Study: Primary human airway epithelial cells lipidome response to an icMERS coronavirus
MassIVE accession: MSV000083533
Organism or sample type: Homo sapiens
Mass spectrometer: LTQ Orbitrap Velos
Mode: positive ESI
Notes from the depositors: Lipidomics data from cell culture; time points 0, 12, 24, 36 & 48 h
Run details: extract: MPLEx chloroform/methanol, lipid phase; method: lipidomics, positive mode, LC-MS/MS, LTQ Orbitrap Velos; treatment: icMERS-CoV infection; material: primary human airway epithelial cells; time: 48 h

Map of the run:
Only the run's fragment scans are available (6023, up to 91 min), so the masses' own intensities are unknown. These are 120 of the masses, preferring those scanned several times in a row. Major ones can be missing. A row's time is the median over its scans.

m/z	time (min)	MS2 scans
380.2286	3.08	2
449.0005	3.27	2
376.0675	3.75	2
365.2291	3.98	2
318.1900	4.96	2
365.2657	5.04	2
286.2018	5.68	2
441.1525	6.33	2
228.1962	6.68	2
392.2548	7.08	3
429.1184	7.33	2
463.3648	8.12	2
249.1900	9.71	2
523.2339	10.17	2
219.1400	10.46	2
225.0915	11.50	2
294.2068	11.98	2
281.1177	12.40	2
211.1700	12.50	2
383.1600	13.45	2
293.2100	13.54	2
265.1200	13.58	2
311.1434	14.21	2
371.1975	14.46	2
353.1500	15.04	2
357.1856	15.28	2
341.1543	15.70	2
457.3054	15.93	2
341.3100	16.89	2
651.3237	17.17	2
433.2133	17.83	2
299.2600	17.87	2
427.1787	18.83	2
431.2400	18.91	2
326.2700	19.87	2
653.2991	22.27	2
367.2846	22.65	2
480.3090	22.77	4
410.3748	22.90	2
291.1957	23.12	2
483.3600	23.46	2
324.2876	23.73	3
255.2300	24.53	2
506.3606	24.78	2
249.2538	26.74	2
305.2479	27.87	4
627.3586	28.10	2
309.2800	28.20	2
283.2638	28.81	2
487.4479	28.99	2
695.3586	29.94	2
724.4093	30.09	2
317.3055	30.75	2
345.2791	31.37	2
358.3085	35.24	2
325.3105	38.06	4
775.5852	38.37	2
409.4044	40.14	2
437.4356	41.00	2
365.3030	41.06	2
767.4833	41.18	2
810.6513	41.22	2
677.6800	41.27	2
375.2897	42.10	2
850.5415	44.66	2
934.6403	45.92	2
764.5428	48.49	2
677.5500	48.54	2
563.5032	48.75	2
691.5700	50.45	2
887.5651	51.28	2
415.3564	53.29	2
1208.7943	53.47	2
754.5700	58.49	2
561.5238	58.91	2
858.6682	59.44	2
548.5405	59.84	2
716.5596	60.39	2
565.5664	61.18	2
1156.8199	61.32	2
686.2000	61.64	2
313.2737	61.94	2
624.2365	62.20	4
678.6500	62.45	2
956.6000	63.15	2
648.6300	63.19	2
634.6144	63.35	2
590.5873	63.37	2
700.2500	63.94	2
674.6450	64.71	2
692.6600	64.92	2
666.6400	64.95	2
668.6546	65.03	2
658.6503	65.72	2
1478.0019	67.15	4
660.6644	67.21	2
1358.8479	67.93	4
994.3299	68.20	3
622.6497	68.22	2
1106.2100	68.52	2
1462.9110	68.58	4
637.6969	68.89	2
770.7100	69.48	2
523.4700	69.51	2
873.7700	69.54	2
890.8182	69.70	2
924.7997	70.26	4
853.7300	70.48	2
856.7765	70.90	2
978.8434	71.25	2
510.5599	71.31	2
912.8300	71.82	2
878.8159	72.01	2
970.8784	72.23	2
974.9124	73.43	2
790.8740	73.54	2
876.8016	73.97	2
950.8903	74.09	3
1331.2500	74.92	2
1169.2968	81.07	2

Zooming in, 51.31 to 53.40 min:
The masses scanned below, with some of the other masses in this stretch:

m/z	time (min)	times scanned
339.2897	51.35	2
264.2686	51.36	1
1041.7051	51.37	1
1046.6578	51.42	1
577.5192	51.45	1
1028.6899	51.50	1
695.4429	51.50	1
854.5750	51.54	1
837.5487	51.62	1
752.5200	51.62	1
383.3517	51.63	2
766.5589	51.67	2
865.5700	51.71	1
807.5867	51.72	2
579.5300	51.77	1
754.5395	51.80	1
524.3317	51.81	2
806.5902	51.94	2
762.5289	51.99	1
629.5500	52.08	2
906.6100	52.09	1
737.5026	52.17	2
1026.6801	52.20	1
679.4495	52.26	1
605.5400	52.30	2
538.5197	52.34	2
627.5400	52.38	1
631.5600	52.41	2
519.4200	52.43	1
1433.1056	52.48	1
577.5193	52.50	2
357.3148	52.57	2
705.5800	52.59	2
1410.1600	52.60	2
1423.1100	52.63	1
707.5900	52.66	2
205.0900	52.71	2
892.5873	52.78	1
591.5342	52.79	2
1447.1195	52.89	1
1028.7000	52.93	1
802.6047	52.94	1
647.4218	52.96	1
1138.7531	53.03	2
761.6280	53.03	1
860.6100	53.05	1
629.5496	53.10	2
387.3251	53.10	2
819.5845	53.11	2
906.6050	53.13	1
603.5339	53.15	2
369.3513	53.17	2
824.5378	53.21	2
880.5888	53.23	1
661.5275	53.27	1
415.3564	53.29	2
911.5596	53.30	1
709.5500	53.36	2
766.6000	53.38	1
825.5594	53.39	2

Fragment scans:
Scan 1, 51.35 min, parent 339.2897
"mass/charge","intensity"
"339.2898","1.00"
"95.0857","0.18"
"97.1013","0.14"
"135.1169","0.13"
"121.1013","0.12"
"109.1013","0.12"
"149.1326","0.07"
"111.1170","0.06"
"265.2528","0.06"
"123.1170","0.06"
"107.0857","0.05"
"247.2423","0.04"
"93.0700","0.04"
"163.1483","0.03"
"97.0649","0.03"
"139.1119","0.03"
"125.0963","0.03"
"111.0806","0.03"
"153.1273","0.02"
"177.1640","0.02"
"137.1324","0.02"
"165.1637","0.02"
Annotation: The ion is C21H39O3+.
Peak formulas, by exact mass: 93.0700 = C7H9+; 95.0857 = C7H11+; 97.0649 = C6H9O+; 97.1013 = C7H13+; 107.0857 = C8H11+; 109.1013 = C8H13+; 111.0806 = C7H11O+; 111.1170 = C8H15+; 121.1013 = C9H13+; 123.1170 = C9H15+; 125.0963 = C8H13O+; 135.1169 = C10H15+; 137.1324 = C10H17+; 139.1119 = C9H15O+; 149.1326 = C11H17+; 153.1273 = C10H17O+; 163.1483 = C12H19+; 165.1637 = C12H21+; 177.1640 = C13H21+; 247.2423 = C18H31+ loss of C3H8O3; 265.2528 = C18H33O+ loss of C3H6O2; 339.2898 = C21H39O3+ (precursor)

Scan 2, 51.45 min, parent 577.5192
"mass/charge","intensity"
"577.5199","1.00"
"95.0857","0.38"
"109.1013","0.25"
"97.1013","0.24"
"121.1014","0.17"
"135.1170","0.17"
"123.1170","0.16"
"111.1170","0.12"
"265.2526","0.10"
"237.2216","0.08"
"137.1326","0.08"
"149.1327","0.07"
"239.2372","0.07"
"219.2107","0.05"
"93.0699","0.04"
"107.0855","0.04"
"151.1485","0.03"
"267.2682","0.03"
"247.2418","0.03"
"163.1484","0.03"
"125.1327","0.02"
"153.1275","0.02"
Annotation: The ion is C37H69O4+. Class: Glycerolipids.
Peak formulas, by exact mass: 93.0699 = C7H9+; 95.0857 = C7H11+; 97.1013 = C7H13+; 107.0855 = C8H11+; 109.1013 = C8H13+; 111.1170 = C8H15+; 121.1014 = C9H13+; 123.1170 = C9H15+; 125.1327 = C9H17+; 135.1170 = C10H15+; 137.1326 = C10H17+; 149.1327 = C11H17+; 151.1485 = C11H19+; 153.1275 = C10H17O+; 163.1484 = C12H19+; 219.2107 = C16H27+; 237.2216 = C16H29O+; 239.2372 = C16H31O+; 247.2418 = C18H31+; 265.2526 = C18H33O+; 267.2682 = C18H35O+; 577.5199 = C37H69O4+ (precursor)

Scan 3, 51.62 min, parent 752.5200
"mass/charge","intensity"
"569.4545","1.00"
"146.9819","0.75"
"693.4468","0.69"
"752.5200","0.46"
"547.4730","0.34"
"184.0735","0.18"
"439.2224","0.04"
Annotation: C40H76NNaO8P+; most likely C40H76NO8P as [M+Na]+. No structure assigned. Class: Glycerophospholipids.
Peak formulas, by exact mass: 146.9819 = C2H5NaO4P+; 439.2224 = C21H37NaO6P+; 693.4468 = C37H67NaO8P+ loss of C3H9N; 752.5200 = C40H76NNaO8P+ (precursor)

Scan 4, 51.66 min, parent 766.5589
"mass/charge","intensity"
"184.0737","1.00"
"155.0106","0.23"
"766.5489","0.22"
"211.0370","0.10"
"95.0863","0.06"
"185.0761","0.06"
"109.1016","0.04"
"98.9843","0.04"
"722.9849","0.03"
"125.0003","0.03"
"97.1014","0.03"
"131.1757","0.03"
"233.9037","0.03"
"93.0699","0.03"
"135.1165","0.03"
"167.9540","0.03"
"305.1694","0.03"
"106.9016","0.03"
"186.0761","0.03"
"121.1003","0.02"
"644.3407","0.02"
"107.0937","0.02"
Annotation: Tentatively the lipid PE 35:0;O2 (C40H80NO10P, [M+H]+).
Peak formulas, by exact mass: 95.0863 = C7H11+; 109.1016 = C8H13+; 155.0106 = C3H8O5P+; 184.0737 = C5H15NO4P+; 211.0370 = C6H12O6P+

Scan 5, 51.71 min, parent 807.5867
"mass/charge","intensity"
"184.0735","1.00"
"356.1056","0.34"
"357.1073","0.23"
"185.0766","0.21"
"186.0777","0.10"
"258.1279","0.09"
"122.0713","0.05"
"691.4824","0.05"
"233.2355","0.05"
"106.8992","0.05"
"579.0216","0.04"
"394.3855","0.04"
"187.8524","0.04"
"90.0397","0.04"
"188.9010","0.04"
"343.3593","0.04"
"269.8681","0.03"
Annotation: Probably PC 34:2;O2, C42H80NO10P, as [M+NH4]+.
Peak formulas, by exact mass: 184.0735 = C5H15NO4P+; 258.1279 = C19H16N+; 691.4824 = C39H68N2O6P+

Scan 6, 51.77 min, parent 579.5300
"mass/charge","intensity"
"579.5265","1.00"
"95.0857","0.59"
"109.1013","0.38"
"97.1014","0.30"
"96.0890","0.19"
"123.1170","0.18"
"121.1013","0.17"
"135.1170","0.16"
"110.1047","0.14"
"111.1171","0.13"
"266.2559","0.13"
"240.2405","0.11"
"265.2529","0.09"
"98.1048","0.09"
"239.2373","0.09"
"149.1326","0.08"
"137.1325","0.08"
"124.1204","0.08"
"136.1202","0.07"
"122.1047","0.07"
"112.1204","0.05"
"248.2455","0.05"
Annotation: By mass alone: 149.1326 C11H17+, 137.1325 C10H17+, 135.1170 C10H15+, 123.1170 C9H15+, 121.1013 C9H13+, 111.1171 C8H15+, 109.1013 C8H13+, 97.1014 C7H13+, 95.0857 C7H11+. No formula scored well. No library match.

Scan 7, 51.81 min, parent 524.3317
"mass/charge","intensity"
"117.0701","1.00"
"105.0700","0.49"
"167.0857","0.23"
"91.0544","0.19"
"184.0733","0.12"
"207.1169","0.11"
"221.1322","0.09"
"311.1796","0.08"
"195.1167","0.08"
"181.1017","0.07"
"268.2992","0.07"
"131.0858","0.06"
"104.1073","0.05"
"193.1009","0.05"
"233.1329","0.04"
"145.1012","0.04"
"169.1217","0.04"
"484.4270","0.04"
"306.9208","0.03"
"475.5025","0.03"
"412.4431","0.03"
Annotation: Best ion formula, uncertain: C39H42N+.
Peak formulas, by exact mass: 91.0544 = C7H7+; 105.0700 = C8H9+; 117.0701 = C9H9+; 131.0858 = C10H11+; 145.1012 = C11H13+; 167.0857 = C13H11+; 181.1017 = C14H13+; 193.1009 = C15H13+; 195.1167 = C15H15+; 207.1169 = C16H15+; 221.1322 = C17H17+; 233.1329 = C18H17+; 311.1796 = C24H23+

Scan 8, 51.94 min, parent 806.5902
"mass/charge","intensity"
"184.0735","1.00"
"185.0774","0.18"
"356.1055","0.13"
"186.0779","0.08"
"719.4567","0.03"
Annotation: C43H85NO10P+; most likely C43H84NO10P as [M+H]+. No structure assigned. Class: Glycerophospholipids.
Peak formulas, by exact mass: 184.0735 = C5H15NO4P+

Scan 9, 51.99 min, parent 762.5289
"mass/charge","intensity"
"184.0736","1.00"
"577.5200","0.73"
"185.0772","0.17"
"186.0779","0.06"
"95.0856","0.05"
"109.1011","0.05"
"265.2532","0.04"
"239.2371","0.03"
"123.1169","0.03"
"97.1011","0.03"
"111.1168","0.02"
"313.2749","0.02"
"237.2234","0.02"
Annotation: PS 34:1, C40H76NO10P, [M+H]+; phosphatidylserine by its class-specific fragments.
Peak formulas, by exact mass: 95.0856 = C7H11+; 109.1011 = C8H13+; 577.5200 = C37H69O4+

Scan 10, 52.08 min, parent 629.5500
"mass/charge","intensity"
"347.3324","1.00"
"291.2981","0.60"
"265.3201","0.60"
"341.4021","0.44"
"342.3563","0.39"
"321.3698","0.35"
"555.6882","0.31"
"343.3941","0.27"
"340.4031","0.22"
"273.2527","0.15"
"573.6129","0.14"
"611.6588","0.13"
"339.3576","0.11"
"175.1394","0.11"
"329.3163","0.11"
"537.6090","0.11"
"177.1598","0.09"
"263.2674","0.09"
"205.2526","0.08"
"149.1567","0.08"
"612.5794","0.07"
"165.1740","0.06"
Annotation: Best ion formula, uncertain: C41H73O4+.

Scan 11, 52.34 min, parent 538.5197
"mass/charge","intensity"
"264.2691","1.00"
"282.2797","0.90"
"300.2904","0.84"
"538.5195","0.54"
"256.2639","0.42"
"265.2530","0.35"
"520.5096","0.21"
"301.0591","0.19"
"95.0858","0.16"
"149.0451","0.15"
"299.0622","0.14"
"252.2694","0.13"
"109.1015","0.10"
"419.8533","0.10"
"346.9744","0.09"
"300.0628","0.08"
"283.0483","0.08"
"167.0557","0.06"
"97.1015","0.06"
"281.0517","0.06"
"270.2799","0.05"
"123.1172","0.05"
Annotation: ceramide; Cer 18:1;O2/16:0; C34H67NO3; [M+H]+.
Peak formulas, by exact mass: 95.0858 = C7H11+; 97.1015 = C7H13+; 109.1015 = C8H13+; 123.1172 = C9H15+; 252.2694 = C17H34N+; 256.2639 = C16H34NO+; 264.2691 = C18H34N+; 265.2530 = C18H33O+; 270.2799 = C17H36NO+; 282.2797 = C18H36NO+; 300.2904 = C18H38NO2+; 520.5096 = C34H66NO2+ loss of H2O; 538.5195 = C34H68NO3+ (precursor)

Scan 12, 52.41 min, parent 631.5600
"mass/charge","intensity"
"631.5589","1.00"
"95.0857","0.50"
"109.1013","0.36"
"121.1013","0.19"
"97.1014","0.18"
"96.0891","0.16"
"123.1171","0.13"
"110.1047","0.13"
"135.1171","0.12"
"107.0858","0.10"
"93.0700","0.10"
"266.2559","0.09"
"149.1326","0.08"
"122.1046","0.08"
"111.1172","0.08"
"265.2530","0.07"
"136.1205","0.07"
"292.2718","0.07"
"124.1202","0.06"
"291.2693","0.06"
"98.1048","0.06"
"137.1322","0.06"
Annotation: By mass alone: 149.1326 C11H17+, 137.1322 C10H17+, 135.1171 C10H15+, 123.1171 C9H15+, 121.1013 C9H13+, 111.1172 C8H15+, 109.1013 C8H13+, 107.0858 C8H11+, 97.1014 C7H13+, 95.0857 C7H11+, 93.0700 C7H9+. No formula scored well. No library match.

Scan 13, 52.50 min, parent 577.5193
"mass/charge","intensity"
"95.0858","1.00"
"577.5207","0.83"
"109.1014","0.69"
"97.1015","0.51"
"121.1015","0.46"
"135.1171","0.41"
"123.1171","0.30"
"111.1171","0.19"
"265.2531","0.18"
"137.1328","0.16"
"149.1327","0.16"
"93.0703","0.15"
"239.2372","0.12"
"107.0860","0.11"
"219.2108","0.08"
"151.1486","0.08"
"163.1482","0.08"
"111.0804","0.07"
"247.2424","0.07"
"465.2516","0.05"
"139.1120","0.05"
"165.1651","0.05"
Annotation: The ion is C37H69O4+. Class: Glycerolipids.
Peak formulas, by exact mass: 93.0703 = C7H9+; 95.0858 = C7H11+; 97.1015 = C7H13+; 107.0860 = C8H11+; 109.1014 = C8H13+; 111.0804 = C7H11O+; 111.1171 = C8H15+; 121.1015 = C9H13+; 123.1171 = C9H15+; 135.1171 = C10H15+; 137.1328 = C10H17+; 139.1120 = C9H15O+; 149.1327 = C11H17+; 151.1486 = C11H19+; 163.1482 = C12H19+; 219.2108 = C16H27+; 239.2372 = C16H31O+; 247.2424 = C18H31+; 265.2531 = C18H33O+; 577.5207 = C37H69O4+ (precursor)

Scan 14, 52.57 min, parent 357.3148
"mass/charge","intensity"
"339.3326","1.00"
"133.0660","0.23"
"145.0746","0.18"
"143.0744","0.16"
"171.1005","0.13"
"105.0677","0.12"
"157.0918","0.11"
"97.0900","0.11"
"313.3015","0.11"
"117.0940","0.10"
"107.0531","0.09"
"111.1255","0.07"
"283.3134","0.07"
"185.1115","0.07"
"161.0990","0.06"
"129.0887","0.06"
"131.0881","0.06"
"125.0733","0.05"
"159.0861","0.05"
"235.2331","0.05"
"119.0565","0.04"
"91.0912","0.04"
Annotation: Best ion formula, uncertain: C25H41O+. A better scan would help confirm this. Much of the strong signal is not assigned to this ion.

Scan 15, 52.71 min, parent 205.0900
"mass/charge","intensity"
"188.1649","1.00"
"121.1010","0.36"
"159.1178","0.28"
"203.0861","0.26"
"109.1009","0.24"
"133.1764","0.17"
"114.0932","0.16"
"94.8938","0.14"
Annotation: By mass alone: 109.1009 C8H13+. No formula scored well. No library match.

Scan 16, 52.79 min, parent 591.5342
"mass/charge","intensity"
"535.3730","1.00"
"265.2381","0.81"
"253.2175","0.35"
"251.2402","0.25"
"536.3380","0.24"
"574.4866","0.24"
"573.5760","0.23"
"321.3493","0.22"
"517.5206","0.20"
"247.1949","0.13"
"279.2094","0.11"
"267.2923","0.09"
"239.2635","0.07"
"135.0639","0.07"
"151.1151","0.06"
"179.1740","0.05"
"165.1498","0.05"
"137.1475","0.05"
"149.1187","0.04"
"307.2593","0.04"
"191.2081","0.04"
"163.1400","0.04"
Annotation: Best ion formula, uncertain: C38H71O4+.

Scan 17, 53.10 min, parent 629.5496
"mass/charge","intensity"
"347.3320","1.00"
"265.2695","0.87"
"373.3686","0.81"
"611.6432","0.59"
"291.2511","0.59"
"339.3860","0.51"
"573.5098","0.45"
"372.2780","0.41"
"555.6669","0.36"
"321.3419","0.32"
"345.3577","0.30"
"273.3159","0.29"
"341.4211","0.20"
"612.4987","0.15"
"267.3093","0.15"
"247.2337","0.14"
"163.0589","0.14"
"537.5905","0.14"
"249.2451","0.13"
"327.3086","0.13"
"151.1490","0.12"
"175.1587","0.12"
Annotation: Best ion formula, uncertain: C41H73O4+.

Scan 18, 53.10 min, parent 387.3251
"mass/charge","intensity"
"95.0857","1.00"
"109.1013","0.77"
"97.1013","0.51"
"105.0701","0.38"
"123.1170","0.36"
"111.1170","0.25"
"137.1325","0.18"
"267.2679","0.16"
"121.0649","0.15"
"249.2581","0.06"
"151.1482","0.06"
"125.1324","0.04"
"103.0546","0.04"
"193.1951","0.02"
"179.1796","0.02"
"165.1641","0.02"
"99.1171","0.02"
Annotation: The ion is C26H43O2+.
Peak formulas, by exact mass: 95.0857 = C7H11+; 97.1013 = C7H13+; 105.0701 = C8H9+; 109.1013 = C8H13+; 111.1170 = C8H15+; 121.0649 = C8H9O+; 123.1170 = C9H15+; 137.1325 = C10H17+; 151.1482 = C11H19+; 249.2581 = C18H33+; 267.2679 = C18H35O+
Candidates for C26H42O2 [M+H]+, with the chance of each: 2-phenylethenyl octadecanoate, CCCCCCCCCCCCCCCCCC(=O)OC=Cc1ccccc1 31%; 1-Phenyl-1,3-eicosanedione, CCCCCCCCCCCCCCCCCC(=O)CC(=O)c1ccccc1 13%; (4-ethenylphenyl) octadecanoate, C=Cc1ccc(OC(=O)CCCCCCCCCCCCCCCCC)cc1 7%; something else 49%

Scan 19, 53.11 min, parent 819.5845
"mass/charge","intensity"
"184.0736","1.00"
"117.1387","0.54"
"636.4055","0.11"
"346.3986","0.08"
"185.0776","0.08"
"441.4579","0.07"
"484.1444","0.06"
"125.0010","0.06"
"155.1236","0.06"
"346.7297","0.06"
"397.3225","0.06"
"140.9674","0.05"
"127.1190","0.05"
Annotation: Tentatively the lipid PS 37:2 (C43H80NO10P, [M+NH4]+).
Peak formulas, by exact mass: 117.1387 = C6H17N2+; 125.0010 = C2H6O4P+; 184.0736 = C5H15NO4P+

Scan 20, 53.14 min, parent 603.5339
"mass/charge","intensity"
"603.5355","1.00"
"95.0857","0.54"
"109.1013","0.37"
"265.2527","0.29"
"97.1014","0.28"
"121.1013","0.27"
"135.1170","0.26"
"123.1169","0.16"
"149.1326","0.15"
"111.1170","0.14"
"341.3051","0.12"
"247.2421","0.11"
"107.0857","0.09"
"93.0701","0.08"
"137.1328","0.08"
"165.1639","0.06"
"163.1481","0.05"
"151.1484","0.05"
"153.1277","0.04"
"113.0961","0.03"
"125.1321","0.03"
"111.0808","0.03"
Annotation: C39H71O4+; most likely C39H72O5 as [M+H-H2O]+. No structure assigned. Class: Glycerolipids.
Peak formulas, by exact mass: 93.0701 = C7H9+; 95.0857 = C7H11+; 97.1014 = C7H13+; 107.0857 = C8H11+; 109.1013 = C8H13+; 111.0808 = C7H11O+; 111.1170 = C8H15+; 113.0961 = C7H13O+; 121.1013 = C9H13+; 123.1169 = C9H15+; 125.1321 = C9H17+; 135.1170 = C10H15+; 137.1328 = C10H17+; 149.1326 = C11H17+; 151.1484 = C11H19+; 153.1277 = C10H17O+; 163.1481 = C12H19+; 165.1639 = C12H21+; 247.2421 = C18H31+; 265.2527 = C18H33O+; 341.3051 = C21H41O3+; 603.5355 = C39H71O4+ (precursor)

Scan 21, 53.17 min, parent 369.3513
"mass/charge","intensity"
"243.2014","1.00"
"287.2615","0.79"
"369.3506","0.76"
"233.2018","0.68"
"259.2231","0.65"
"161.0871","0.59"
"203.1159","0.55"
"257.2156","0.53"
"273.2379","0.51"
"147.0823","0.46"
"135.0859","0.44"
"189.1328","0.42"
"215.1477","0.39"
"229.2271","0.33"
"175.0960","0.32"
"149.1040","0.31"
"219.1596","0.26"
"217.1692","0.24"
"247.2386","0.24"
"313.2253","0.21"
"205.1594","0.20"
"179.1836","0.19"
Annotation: The ion is C27H45+. A better scan would help confirm this. Much of the strong signal is not assigned to this ion.

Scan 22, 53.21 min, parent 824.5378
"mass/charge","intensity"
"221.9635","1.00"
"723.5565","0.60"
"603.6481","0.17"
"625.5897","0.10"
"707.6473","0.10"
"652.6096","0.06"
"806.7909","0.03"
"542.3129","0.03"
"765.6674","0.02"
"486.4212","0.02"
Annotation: The ion is C43H80NNaO10P+. A better scan would help confirm this.

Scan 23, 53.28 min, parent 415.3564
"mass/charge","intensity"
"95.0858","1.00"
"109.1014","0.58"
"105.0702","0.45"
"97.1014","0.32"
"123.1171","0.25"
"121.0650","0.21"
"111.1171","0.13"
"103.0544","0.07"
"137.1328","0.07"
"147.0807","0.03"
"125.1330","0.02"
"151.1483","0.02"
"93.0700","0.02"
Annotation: Best ion formula, uncertain: C28H47O2+.
Peak formulas, by exact mass: 95.0858 = C7H11+; 97.1014 = C7H13+; 103.0544 = C8H7+; 105.0702 = C8H9+; 109.1014 = C8H13+; 111.1171 = C8H15+; 121.0650 = C8H9O+; 123.1171 = C9H15+; 137.1328 = C10H17+

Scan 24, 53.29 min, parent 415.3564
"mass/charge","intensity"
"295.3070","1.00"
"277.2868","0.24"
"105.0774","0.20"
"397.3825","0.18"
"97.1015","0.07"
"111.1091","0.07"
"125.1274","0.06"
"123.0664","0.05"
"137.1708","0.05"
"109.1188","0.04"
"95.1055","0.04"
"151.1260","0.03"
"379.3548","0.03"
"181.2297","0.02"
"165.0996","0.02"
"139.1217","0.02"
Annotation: Best ion formula, uncertain: C28H47O2+. A better scan would help confirm this. Much of the strong signal is not assigned to this ion.

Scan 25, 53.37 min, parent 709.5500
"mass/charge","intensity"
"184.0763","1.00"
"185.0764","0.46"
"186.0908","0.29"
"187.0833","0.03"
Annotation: Candidate ion formulas, none certain: C37H78N2O8P+ 0.29. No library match.

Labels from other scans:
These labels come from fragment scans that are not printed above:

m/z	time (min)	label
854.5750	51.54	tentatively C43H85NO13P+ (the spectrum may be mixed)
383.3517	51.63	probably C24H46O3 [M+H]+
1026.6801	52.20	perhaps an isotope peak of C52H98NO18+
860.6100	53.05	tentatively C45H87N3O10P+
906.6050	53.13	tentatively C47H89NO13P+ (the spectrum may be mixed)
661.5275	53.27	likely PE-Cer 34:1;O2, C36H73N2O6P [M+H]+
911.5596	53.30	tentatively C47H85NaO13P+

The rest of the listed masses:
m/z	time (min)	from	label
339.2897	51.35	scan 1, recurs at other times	C21H39O3+ (perhaps background, or a peak's tail)
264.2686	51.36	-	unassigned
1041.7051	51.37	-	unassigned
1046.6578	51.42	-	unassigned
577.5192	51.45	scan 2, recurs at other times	C37H69O4+ (perhaps background, or a peak's tail)
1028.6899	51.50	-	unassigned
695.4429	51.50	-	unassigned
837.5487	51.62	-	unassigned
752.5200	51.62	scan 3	probably C40H76NO8P [M+Na]+
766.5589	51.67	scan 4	tentatively PE 35:0;O2, C40H80NO10P [M+H]+
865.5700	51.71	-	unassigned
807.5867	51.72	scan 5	likely PC 34:2;O2, C42H80NO10P [M+NH4]+
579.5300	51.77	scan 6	unassigned
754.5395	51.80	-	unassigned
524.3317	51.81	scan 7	tentatively C39H42N+
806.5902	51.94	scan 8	probably C43H84NO10P [M+H]+
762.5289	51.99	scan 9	PS 34:1, C40H76NO10P [M+H]+
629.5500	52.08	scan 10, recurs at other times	tentatively C41H73O4+ (perhaps background, or a peak's tail)
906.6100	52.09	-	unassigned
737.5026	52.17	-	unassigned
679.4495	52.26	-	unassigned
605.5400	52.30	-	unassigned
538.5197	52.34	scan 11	Cer 18:1;O2/16:0, C34H67NO3 [M+H]+
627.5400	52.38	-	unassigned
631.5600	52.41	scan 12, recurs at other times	unassigned (perhaps background, or a peak's tail)
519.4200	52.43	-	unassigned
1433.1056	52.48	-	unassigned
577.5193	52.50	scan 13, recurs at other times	C37H69O4+ (perhaps background, or a peak's tail)
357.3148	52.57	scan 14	tentatively C25H41O+ (the spectrum may be mixed)
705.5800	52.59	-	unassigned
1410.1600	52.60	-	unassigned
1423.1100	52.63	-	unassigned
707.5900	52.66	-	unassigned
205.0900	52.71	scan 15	unassigned
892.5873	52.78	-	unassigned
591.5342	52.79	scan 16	tentatively C38H71O4+
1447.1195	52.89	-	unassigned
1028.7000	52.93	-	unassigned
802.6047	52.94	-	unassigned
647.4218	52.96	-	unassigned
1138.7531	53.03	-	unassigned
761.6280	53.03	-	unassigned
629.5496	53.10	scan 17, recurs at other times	tentatively C41H73O4+ (perhaps background, or a peak's tail)
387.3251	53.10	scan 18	C26H43O2+
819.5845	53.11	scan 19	tentatively PS 37:2, C43H80NO10P [M+NH4]+
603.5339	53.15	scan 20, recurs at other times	probably C39H72O5 [M+H-H2O]+ (perhaps background, or a peak's tail)
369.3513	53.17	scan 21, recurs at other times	probably C27H45+ (the spectrum may be mixed) (perhaps background, or a peak's tail)
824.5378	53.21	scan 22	probably C43H80NNaO10P+
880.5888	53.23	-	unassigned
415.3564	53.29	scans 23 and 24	tentatively C28H47O2+
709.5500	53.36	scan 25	unassigned
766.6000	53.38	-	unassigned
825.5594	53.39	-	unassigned